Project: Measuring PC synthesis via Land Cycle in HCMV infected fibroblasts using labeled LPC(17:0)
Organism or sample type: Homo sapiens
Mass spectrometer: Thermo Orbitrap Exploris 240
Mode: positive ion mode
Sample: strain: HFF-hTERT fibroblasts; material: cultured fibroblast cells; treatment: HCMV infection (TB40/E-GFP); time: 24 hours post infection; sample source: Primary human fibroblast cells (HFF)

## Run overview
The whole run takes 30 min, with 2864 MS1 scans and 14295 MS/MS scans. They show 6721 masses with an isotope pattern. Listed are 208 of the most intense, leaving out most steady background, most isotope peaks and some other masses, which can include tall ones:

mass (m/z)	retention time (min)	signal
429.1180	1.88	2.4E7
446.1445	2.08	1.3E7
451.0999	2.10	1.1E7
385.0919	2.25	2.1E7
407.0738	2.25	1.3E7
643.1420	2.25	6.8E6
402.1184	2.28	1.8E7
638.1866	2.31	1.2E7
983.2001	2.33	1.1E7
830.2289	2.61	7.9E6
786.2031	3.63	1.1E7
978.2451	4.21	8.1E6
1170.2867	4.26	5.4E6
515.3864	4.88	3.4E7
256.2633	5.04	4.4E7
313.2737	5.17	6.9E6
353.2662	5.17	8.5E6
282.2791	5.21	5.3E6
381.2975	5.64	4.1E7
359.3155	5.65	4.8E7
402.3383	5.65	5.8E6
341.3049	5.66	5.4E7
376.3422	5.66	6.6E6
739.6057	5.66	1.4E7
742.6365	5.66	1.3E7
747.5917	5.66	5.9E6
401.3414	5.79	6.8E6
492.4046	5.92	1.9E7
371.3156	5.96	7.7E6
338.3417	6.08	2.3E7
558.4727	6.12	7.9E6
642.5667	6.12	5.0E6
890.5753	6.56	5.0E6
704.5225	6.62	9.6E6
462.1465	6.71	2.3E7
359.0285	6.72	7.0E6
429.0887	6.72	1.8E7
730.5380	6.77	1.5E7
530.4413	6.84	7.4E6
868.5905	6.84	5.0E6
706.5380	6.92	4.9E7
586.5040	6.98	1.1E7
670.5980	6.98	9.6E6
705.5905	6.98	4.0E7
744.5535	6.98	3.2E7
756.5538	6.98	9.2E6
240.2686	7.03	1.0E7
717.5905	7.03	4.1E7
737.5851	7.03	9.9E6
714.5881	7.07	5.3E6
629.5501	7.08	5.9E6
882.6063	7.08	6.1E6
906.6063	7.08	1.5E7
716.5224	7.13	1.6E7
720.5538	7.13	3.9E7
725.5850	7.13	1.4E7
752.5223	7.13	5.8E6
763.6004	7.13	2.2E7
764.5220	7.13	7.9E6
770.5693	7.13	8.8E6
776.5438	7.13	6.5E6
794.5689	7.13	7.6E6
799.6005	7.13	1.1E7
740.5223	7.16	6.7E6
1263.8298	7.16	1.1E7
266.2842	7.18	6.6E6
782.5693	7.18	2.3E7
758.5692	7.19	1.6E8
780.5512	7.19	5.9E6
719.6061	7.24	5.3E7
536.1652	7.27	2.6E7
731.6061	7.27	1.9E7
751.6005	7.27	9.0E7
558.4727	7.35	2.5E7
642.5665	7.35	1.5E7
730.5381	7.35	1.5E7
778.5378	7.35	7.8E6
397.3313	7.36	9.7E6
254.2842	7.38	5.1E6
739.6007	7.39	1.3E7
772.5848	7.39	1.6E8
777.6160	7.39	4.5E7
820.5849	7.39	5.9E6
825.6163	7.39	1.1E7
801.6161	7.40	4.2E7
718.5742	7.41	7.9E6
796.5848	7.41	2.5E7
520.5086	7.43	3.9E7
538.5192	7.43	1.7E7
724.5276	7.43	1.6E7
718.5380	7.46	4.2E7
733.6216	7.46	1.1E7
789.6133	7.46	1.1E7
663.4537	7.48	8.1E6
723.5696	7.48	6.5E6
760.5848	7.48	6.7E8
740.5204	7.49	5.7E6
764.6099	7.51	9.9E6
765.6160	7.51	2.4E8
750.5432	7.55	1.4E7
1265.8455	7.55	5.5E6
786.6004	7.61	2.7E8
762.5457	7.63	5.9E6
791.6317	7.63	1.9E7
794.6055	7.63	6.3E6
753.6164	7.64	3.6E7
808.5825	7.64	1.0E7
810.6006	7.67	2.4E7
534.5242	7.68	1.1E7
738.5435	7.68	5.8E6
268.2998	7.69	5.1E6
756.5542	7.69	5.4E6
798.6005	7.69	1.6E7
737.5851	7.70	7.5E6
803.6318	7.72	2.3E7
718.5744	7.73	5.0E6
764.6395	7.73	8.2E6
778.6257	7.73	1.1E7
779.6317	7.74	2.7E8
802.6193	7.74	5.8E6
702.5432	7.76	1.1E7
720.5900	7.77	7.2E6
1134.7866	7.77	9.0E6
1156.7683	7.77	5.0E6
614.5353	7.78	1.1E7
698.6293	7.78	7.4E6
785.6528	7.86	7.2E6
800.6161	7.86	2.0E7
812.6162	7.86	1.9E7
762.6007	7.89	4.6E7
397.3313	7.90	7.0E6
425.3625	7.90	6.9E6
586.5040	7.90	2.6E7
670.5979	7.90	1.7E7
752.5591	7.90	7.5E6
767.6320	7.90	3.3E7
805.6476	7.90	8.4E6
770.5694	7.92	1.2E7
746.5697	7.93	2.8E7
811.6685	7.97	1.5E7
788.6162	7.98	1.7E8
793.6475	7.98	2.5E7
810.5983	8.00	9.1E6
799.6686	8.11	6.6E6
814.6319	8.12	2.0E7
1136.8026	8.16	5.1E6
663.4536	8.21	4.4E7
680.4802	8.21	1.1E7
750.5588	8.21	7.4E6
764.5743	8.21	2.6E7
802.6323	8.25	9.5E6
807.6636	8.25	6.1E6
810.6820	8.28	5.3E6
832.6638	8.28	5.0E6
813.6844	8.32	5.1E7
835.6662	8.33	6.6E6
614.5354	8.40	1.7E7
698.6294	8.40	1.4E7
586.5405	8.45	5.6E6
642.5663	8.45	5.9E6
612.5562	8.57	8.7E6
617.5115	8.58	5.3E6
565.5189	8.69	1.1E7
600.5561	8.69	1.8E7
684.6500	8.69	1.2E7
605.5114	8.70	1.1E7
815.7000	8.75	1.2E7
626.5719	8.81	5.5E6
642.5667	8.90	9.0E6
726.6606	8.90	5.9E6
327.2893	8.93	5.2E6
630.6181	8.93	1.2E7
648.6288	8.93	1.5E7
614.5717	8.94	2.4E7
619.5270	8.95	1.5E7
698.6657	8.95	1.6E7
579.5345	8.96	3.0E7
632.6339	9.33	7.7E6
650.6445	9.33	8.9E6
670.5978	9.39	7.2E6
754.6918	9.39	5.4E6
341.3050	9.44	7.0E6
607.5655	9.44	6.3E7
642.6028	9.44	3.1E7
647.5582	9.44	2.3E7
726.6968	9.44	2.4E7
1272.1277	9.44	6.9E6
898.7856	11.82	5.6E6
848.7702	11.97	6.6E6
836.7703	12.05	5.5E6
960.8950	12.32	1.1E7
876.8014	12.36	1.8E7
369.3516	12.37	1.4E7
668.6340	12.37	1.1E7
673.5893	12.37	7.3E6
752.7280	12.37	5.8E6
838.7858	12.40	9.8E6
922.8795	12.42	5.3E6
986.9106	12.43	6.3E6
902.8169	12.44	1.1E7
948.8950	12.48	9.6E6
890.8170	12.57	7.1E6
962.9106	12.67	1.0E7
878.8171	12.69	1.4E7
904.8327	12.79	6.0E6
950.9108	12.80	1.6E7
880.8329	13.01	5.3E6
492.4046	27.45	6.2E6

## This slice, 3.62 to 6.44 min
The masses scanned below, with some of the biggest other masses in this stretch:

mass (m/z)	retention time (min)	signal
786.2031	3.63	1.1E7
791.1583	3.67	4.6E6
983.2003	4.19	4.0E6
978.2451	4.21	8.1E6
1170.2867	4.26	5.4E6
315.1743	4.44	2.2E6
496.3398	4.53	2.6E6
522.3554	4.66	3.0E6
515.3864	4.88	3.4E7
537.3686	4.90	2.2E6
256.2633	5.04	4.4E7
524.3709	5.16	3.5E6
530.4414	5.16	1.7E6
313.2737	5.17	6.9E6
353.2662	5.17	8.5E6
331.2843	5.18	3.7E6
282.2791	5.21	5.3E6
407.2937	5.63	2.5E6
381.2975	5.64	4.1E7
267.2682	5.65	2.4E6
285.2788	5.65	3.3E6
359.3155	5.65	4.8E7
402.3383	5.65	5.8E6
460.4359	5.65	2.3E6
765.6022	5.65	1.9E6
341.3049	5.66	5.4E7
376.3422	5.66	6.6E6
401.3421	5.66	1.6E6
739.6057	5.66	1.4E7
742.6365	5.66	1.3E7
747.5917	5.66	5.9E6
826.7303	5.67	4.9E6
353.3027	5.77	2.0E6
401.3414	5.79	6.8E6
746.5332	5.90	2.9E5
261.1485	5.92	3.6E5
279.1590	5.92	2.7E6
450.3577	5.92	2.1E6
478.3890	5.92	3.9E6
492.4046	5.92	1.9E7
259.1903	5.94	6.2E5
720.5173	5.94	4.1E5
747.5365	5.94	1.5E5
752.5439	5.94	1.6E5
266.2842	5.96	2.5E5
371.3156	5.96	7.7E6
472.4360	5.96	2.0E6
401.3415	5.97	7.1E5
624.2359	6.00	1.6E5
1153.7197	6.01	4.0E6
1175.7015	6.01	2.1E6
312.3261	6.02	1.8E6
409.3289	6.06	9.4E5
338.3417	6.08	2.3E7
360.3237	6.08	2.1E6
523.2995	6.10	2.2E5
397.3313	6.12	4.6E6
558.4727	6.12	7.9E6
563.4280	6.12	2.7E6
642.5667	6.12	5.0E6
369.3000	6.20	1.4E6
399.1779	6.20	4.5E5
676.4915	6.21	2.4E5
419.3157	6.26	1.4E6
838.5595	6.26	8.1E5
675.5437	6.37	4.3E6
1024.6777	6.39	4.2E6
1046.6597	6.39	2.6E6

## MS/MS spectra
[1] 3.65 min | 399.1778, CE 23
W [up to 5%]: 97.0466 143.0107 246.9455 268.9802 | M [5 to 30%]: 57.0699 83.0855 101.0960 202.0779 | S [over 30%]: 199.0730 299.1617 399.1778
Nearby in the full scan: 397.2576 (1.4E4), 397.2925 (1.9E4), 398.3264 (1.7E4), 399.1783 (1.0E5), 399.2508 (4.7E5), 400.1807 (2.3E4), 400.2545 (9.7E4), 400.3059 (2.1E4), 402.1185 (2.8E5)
Ion formula probably C21H28NaO6+. This scan alone may not settle the call. (p = 0.70) The spectrum may be mixed.
Fragment ions: 57.0699 C4H9+ | 83.0855 C6H11+ | 101.0960 C6H13O+ | 143.0107 C7H4NaO2+ | 199.0730 C11H12NaO2+ | 202.0779 C16H10+• | 299.1617 C17H24NaO3+ (loss of C4H4O3) | 399.1778 precursor

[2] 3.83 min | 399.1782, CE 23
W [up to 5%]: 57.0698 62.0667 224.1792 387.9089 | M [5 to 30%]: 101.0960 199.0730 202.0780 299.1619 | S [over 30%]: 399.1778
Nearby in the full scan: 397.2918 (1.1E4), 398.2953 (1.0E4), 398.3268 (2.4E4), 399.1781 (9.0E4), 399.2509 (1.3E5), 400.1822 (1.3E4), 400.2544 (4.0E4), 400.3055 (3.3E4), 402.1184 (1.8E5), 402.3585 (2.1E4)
Ion formula probably C21H28NaO6+. This scan alone may not settle the call. (p = 0.78) The spectrum may be mixed.
Fragment ions: 57.0698 C4H9+ | 101.0960 C6H13O+ | 199.0730 C11H12NaO2+ | 202.0780 C16H10+• | 299.1619 C17H24NaO3+ (loss of C4H4O3) | 399.1778 precursor

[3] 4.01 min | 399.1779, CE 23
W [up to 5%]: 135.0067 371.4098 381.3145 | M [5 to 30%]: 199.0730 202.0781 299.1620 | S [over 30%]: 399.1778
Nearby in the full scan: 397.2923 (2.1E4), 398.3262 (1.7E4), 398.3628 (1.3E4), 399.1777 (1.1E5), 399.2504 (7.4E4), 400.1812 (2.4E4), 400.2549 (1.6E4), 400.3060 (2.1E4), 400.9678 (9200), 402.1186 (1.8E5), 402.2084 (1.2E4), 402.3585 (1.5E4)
Ion formula probably C21H28NaO6+. This scan alone may not settle the call. (p = 0.72).
Fragment ions: 199.0730 C11H12NaO2+ | 202.0781 C16H10+• | 299.1620 C17H24NaO3+ (loss of C4H4O3) | 399.1778 precursor

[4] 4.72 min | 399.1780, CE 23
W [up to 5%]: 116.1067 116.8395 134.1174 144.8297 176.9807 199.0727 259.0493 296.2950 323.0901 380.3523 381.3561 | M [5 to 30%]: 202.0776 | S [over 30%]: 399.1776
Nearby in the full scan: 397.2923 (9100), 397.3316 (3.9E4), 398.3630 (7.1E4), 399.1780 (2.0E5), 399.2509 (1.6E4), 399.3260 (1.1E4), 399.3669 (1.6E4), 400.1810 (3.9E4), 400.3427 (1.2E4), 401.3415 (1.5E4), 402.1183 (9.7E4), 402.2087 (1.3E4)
Ion formula probably C21H28NaO6+. Another ion of the same compound would help confirm this.

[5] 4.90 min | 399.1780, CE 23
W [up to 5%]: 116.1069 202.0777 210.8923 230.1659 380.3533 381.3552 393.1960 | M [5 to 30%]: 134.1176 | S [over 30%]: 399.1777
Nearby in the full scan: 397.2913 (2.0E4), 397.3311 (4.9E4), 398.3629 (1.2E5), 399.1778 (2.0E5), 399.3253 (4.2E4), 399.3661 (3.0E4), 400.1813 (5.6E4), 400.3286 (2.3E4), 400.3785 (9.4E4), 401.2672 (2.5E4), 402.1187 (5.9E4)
Ion formula probably C21H28NaO6+. Another ion of the same compound would help confirm this.

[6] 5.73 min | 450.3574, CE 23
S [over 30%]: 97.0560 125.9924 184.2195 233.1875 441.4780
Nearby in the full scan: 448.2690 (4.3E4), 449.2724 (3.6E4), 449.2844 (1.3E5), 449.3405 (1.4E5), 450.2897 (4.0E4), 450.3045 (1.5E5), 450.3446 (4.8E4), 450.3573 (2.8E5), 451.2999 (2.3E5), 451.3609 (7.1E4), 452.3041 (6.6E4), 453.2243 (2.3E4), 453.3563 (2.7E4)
Ion formula probably C27H48NO4+. This scan alone may not settle the call.

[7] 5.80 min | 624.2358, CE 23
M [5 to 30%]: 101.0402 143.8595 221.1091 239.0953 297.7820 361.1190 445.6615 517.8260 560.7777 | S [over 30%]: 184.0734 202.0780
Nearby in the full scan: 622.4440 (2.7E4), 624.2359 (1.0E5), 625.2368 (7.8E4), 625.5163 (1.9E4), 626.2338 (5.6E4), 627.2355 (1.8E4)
Tentative formulas, best first: C34H39ClNO8+ 0.22.

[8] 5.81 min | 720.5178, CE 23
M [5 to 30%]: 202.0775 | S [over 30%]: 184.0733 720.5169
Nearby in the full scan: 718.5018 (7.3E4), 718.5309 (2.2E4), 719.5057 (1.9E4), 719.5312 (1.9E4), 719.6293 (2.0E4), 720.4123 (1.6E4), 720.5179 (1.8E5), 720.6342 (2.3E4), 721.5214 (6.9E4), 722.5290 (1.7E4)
Probably PS O-32:1, C38H74NO9P, as [M+H]+. (p = 0.86).
Fragment ions: 184.0733 C5H15NO4P+ | 720.5169 precursor

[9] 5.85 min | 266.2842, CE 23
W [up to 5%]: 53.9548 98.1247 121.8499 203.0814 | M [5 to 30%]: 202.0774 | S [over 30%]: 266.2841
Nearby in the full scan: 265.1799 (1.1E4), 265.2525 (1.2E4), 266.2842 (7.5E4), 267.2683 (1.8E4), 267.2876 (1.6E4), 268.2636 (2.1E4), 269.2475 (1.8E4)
Ion formula probably C18H36N+. This scan alone may not settle the call.

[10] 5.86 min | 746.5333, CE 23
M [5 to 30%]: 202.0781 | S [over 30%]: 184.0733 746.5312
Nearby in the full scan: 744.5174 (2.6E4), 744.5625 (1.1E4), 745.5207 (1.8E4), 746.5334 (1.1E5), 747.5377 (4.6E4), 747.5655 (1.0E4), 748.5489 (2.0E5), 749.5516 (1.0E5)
Likely formula C40H76NO9P ([M+H]+, ion C40H77NO9P+). (p = 0.72).
Fragment ions: 184.0733 C5H15NO4P+ | 746.5312 precursor

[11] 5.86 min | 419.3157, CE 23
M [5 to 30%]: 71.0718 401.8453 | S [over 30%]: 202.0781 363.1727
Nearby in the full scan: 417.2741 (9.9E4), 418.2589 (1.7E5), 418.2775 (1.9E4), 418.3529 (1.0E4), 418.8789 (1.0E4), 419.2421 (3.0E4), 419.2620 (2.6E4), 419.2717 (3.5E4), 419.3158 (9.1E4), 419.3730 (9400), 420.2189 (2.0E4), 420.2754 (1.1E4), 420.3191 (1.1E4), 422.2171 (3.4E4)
Ion formula probably C26H43O4+. The spectrum may be mixed.

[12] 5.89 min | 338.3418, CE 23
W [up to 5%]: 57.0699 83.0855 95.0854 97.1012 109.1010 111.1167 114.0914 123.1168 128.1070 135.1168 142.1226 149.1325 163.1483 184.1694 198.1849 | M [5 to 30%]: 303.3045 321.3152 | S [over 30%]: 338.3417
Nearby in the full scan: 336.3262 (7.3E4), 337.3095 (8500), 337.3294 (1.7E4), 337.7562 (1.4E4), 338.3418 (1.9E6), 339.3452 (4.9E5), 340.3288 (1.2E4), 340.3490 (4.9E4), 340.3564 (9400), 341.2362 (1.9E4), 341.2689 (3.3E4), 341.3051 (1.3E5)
Likely formula C22H43NO ([M+H]+, ion C22H44NO+). (p = 1.00). Likely class: Fatty Acyls.
Fragment ions: 57.0699 C4H9+ | 83.0855 C6H11+ | 95.0854 C7H11+ | 97.1012 C7H13+ | 109.1010 C8H13+ | 111.1167 C8H15+ | 114.0914 C6H12NO+ | 123.1168 C9H15+ | 128.1070 C7H14NO+ | 135.1168 C10H15+ | 142.1226 C8H16NO+ (loss of C14H28) | 149.1325 C11H17+ | 163.1483 C12H19+ | 184.1694 C11H22NO+ (loss of C11H22) | 198.1849 C12H24NO+ (loss of C10H20) | 303.3045 C22H39+ (loss of H2O + NH3) | 321.3152 C22H41O+ (loss of NH3) | 338.3417 precursor

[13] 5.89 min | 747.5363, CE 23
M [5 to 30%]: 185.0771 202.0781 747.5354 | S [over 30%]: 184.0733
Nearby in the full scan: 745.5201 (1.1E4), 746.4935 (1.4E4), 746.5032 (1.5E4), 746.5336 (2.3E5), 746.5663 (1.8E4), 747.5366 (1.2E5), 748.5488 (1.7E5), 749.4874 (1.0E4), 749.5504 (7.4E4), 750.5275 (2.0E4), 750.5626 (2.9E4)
A weak lead: PC 32:2;O, C40H76NO9P, [M+H]+. The selected precursor is its M+1 isotope peak. (p = 0.67)

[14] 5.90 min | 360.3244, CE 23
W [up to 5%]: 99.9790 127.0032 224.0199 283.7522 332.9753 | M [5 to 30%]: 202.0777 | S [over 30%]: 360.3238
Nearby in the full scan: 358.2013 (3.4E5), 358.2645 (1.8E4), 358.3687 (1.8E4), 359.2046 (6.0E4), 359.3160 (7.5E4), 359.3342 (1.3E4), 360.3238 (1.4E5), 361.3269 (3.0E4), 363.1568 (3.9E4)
Elutes with scan 12, and together they fit one molecule, C22H43NO, as [M+H]+ there and [M+Na]+ here. So this ion is probably C22H43NNaO+.

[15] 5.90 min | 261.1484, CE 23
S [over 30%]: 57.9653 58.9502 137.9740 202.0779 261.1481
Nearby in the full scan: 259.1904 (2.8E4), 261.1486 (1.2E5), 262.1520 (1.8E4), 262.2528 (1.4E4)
Ion formula probably C16H21O3+. Another ion of the same compound would help confirm this.

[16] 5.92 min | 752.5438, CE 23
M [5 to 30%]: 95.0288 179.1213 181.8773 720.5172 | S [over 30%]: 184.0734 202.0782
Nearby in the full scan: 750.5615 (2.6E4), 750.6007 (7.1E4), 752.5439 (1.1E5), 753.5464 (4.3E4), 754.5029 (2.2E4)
The ion is C39H79NO10P+. Another ion of the same compound would help confirm this. (p = 0.92).
Fragment ions: 184.0734 C5H15NO4P+ | 720.5172 C38H75NO9P+ (loss of CH4O)

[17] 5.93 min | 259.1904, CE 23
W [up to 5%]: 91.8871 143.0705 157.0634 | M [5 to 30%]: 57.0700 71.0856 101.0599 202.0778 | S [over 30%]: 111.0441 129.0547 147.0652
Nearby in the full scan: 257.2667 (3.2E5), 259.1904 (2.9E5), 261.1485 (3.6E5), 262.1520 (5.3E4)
Likely formula C14H26O4 ([M+H]+, ion C14H27O4+). (p = 0.97). Likely class: Fatty Acyls.
Fragment ions: 57.0700 C4H9+ | 71.0856 C5H11+ (loss of C9H16O4) | 101.0599 C5H9O2+ (loss of C9H18O2) | 111.0441 C6H7O2+ | 129.0547 C6H9O3+ (loss of C8H18O) | 143.0705 C7H11O3+ (loss of C7H16O) | 147.0652 C6H11O4+ (loss of C8H16)

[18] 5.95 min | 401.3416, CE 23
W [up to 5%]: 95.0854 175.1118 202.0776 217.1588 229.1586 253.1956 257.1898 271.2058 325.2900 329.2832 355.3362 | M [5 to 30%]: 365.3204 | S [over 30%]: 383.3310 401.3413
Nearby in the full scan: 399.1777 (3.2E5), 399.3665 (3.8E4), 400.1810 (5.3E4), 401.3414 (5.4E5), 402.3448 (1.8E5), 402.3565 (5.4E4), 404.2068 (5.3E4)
The ion is C27H45O2+. (p = 1.00).
Fragment ions: 95.0854 C7H11+ | 175.1118 C12H15O+ | 217.1588 C15H21O+ (loss of C12H24O) | 229.1586 C16H21O+ (loss of C11H24O) | 257.1898 C18H25O+ (loss of C9H20O) | 271.2058 C19H27O+ (loss of C8H18O) | 329.2832 C23H37O+ (loss of C4H8O) | 355.3362 C26H43+ (loss of CH2O2) | 365.3204 C27H41+ (loss of 2 H2O) | 383.3310 C27H43O+ (loss of H2O) | 401.3413 precursor

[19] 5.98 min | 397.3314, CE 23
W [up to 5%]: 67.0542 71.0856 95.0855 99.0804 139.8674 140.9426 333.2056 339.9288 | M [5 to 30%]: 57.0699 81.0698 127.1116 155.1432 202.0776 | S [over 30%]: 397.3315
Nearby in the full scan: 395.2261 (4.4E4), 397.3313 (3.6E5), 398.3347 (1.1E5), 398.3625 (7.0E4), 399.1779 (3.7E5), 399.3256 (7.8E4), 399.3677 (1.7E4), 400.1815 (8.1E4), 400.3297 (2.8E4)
Ion formula probably C24H45O4+. (p = 0.83).
Fragment ions: 57.0699 C4H9+ | 67.0542 C5H7+ | 71.0856 C5H11+ | 81.0698 C6H9+ | 95.0855 C7H11+ | 99.0804 C6H11O+ | 127.1116 C8H15O+ | 155.1432 C10H19O+ | 397.3315 precursor

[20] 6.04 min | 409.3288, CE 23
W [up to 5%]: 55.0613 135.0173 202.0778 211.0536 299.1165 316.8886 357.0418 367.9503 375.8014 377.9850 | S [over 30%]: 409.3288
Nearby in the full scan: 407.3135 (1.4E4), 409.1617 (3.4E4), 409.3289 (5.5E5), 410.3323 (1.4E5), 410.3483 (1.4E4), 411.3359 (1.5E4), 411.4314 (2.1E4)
Tentative formulas, best first: C23H46NaO4+ 0.20.

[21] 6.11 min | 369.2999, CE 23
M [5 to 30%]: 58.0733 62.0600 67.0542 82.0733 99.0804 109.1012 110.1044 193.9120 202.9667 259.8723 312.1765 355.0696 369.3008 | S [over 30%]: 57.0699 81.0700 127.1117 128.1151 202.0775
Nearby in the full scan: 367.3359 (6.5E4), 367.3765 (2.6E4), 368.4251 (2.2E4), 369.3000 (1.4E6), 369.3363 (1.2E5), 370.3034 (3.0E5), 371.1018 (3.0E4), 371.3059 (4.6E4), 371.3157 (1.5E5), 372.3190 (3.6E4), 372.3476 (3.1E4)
The ion is C22H41O4+. Possibly formed in the source. (p = 0.96).
Fragment ions: 57.0699 C4H9+ | 67.0542 C5H7+ | 81.0700 C6H9+ | 99.0804 C6H11O+ | 109.1012 C8H13+ | 127.1117 C8H15O+ | 369.3008 precursor

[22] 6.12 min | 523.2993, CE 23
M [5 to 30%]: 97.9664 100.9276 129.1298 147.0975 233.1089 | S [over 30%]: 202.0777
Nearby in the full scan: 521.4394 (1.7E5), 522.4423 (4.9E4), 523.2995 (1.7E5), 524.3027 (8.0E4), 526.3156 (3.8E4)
Not annotated.

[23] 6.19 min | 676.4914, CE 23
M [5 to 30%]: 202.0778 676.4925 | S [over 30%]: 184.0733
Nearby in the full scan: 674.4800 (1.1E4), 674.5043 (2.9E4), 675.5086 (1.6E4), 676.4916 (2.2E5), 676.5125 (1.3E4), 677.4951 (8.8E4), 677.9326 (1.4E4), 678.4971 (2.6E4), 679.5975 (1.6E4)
PC 28:1, C36H70NO8P, [M+H]+; phosphatidylcholine by its class-specific fragments.
Fragment ions: 184.0733 C5H15NO4P+ | 676.4925 precursor

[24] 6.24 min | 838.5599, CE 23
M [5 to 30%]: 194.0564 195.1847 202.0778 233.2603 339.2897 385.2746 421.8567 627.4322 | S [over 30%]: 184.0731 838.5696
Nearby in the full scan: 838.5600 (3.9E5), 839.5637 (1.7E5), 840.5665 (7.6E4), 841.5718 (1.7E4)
The ion is C46H81NO10P+. (p = 0.99).
Fragment ions: 184.0731 C5H15NO4P+ | 339.2897 C21H39O3+ | 385.2746 C25H37O3+

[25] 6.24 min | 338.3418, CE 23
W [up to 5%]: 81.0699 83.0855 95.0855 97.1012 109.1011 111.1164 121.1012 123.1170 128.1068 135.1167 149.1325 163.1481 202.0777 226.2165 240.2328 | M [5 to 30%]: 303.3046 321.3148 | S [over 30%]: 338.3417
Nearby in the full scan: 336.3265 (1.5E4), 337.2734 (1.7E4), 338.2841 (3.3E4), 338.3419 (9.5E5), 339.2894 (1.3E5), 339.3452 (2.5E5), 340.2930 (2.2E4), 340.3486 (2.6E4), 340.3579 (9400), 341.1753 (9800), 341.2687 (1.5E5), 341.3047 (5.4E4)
Likely formula C22H43NO ([M+H]+, ion C22H44NO+). (p = 1.00).
Fragment ions: 81.0699 C6H9+ | 83.0855 C6H11+ | 95.0855 C7H11+ | 97.1012 C7H13+ | 109.1011 C8H13+ | 111.1164 C8H15+ | 121.1012 C9H13+ | 123.1170 C9H15+ | 128.1068 C7H14NO+ | 135.1167 C10H15+ | 149.1325 C11H17+ | 163.1481 C12H19+ | 226.2165 C14H28NO+ (loss of C8H16) | 240.2328 C15H30NO+ (loss of C7H14) | 303.3046 C22H39+ (loss of H2O + NH3) | 321.3148 C22H41O+ (loss of NH3) | 338.3417 precursor

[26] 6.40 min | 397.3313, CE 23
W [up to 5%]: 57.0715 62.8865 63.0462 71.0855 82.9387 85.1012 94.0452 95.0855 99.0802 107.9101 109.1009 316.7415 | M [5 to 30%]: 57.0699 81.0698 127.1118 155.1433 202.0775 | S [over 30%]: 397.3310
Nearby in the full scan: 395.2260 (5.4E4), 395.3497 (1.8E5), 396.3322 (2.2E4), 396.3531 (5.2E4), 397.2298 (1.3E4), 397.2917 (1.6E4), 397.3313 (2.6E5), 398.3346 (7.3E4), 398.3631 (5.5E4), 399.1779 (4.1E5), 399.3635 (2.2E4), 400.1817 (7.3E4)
The ion is C24H45O4+. (p = 0.99).
Fragment ions: 57.0699 C4H9+ | 71.0855 C5H11+ | 81.0698 C6H9+ | 85.1012 C6H13+ | 95.0855 C7H11+ | 99.0802 C6H11O+ | 109.1009 C8H13+ | 127.1118 C8H15O+ | 155.1433 C10H19O+ | 397.3310 precursor

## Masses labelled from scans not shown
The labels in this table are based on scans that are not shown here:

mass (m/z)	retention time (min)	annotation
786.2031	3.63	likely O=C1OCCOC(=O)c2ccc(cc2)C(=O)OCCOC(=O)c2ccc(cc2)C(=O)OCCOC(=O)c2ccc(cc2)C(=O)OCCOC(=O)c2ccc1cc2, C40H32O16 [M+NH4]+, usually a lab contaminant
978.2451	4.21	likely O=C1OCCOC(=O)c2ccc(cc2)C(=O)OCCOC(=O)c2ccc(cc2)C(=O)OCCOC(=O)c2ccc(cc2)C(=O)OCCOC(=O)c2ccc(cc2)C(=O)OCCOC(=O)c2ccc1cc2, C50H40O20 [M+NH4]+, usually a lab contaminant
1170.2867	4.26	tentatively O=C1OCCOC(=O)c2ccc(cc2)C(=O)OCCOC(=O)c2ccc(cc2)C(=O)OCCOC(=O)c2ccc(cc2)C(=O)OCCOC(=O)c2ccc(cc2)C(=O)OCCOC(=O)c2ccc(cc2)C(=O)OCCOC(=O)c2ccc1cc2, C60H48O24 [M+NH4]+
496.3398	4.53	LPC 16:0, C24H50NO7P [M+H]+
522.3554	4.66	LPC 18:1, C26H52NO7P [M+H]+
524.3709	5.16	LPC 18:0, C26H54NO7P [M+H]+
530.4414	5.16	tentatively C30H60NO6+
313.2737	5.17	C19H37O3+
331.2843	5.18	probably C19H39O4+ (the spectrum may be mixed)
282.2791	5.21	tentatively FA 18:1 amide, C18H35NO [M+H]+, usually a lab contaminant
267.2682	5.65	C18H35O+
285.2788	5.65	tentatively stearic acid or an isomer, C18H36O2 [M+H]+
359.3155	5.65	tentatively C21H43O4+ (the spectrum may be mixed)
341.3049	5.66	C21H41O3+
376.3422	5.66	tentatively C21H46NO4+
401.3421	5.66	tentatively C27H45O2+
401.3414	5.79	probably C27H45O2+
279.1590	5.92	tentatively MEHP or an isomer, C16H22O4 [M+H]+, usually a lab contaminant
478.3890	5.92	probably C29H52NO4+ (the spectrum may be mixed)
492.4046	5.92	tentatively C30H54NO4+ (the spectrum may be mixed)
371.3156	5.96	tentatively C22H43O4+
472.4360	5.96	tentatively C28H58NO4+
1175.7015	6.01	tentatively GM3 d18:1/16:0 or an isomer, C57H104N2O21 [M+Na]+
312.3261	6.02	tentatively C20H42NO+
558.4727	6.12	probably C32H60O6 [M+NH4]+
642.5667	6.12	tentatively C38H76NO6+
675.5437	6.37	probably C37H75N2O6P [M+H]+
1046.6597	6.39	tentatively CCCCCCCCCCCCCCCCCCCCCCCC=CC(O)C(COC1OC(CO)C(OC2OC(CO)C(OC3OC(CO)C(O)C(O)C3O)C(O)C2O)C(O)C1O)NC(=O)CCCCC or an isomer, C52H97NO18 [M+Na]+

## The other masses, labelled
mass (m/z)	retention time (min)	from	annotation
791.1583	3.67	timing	probably [M+Na]+ of the molecule that gives 786.2031 (C40H32O16), usually a lab contaminant
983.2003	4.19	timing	probably [M+Na]+ of the molecule that gives 978.2451 (C50H40O20), usually a lab contaminant
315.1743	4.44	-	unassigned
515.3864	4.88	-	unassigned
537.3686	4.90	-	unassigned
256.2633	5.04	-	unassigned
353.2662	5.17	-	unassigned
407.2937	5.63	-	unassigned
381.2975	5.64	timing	probably [M+Na]+ of the molecule that gives 359.3155 (tentatively C21H42O4)
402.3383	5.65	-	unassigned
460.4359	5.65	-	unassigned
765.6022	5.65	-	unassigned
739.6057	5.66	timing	probably [2M+Na]+ of the molecule that gives 359.3155 (tentatively C21H42O4)
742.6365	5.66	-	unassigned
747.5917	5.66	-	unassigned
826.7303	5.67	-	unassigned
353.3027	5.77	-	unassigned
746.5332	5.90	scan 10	probably C40H76NO9P [M+H]+
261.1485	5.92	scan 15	tentatively C16H21O3+
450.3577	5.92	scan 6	tentatively C27H48NO4+
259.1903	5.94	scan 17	probably C14H26O4 [M+H]+
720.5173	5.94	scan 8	likely PS O-32:1, C38H74NO9P [M+H]+
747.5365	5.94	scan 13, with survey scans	probably an isotope peak of 746.5332
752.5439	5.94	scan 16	probably C39H79NO10P+
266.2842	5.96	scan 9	tentatively C18H36N+
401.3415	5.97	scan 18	C27H45O2+
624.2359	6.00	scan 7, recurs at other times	unassigned (perhaps background, or a peak's tail)
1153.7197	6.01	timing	probably [M+H]+ of the molecule that gives 1175.7015 (tentatively GM3 d18:1/16:0 or an isomer)
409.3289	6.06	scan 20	unassigned
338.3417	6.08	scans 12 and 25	probably C22H43NO [M+H]+
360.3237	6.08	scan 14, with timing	probably [M+Na]+ of the molecule that gives 338.3417 (C22H43NO)
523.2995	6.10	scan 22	unassigned
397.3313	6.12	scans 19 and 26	tentatively C24H45O4+
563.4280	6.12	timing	probably [M+Na]+ of the molecule that gives 558.4727 (C32H60O6)
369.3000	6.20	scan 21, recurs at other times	C22H41O4+ (perhaps background, or a peak's tail)
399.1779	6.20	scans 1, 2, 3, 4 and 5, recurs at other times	tentatively C21H28NaO6+ (the spectrum may be mixed) (perhaps background, or a peak's tail)
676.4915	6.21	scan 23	PC 28:1, C36H70NO8P [M+H]+
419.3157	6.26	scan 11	tentatively C26H43O4+ (the spectrum may be mixed)
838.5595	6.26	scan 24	C46H81NO10P+
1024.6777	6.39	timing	probably [M+H]+ of the molecule that gives 1046.6597 (C52H97NO18)

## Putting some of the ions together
- At 3.63 min, 2 masses probably come from one molecule, likely O=C1OCCOC(=O)c2ccc(cc2)C(=O)OCCOC(=O)c2ccc(cc2)C(=O)OCCOC(=O)c2ccc(cc2)C(=O)OCCOC(=O)c2ccc1cc2 (C40H32O16), usually a lab contaminant: 786.2031 [M+NH4]+ and 791.1583 [M+Na]+.
- At 4.21 min, 2 masses probably come from one molecule, likely O=C1OCCOC(=O)c2ccc(cc2)C(=O)OCCOC(=O)c2ccc(cc2)C(=O)OCCOC(=O)c2ccc(cc2)C(=O)OCCOC(=O)c2ccc(cc2)C(=O)OCCOC(=O)c2ccc1cc2 (C50H40O20), usually a lab contaminant: 978.2451 [M+NH4]+ and 983.2003 [M+Na]+.
- At 5.65 min, 3 masses probably come from one molecule, C21H42O4: 359.3155 [M+H]+, 381.2975 [M+Na]+ and 739.6057 [2M+Na]+.
- At 6.01 min, 2 masses probably come from one molecule, tentatively GM3 d18:1/16:0 or an isomer (C57H104N2O21): 1175.7015 [M+Na]+ and 1153.7197 [M+H]+.
- At 6.08 min, 2 masses probably come from one molecule, C22H43NO: 338.3417 [M+H]+ and 360.3237 [M+Na]+.
- At 6.12 min, 2 masses probably come from one molecule, C32H60O6: 558.4727 [M+NH4]+ and 563.4280 [M+Na]+.
- At 6.39 min, 2 masses probably come from one molecule, tentatively CCCCCCCCCCCCCCCCCCCCCCCC=CC(O)C(COC1OC(CO)C(OC2OC(CO)C(OC3OC(CO)C(O)C(O)C3O)C(O)C2O)C(O)C1O)NC(=O)CCCCC or an isomer (C52H97NO18): 1046.6597 [M+Na]+ and 1024.6777 [M+H]+.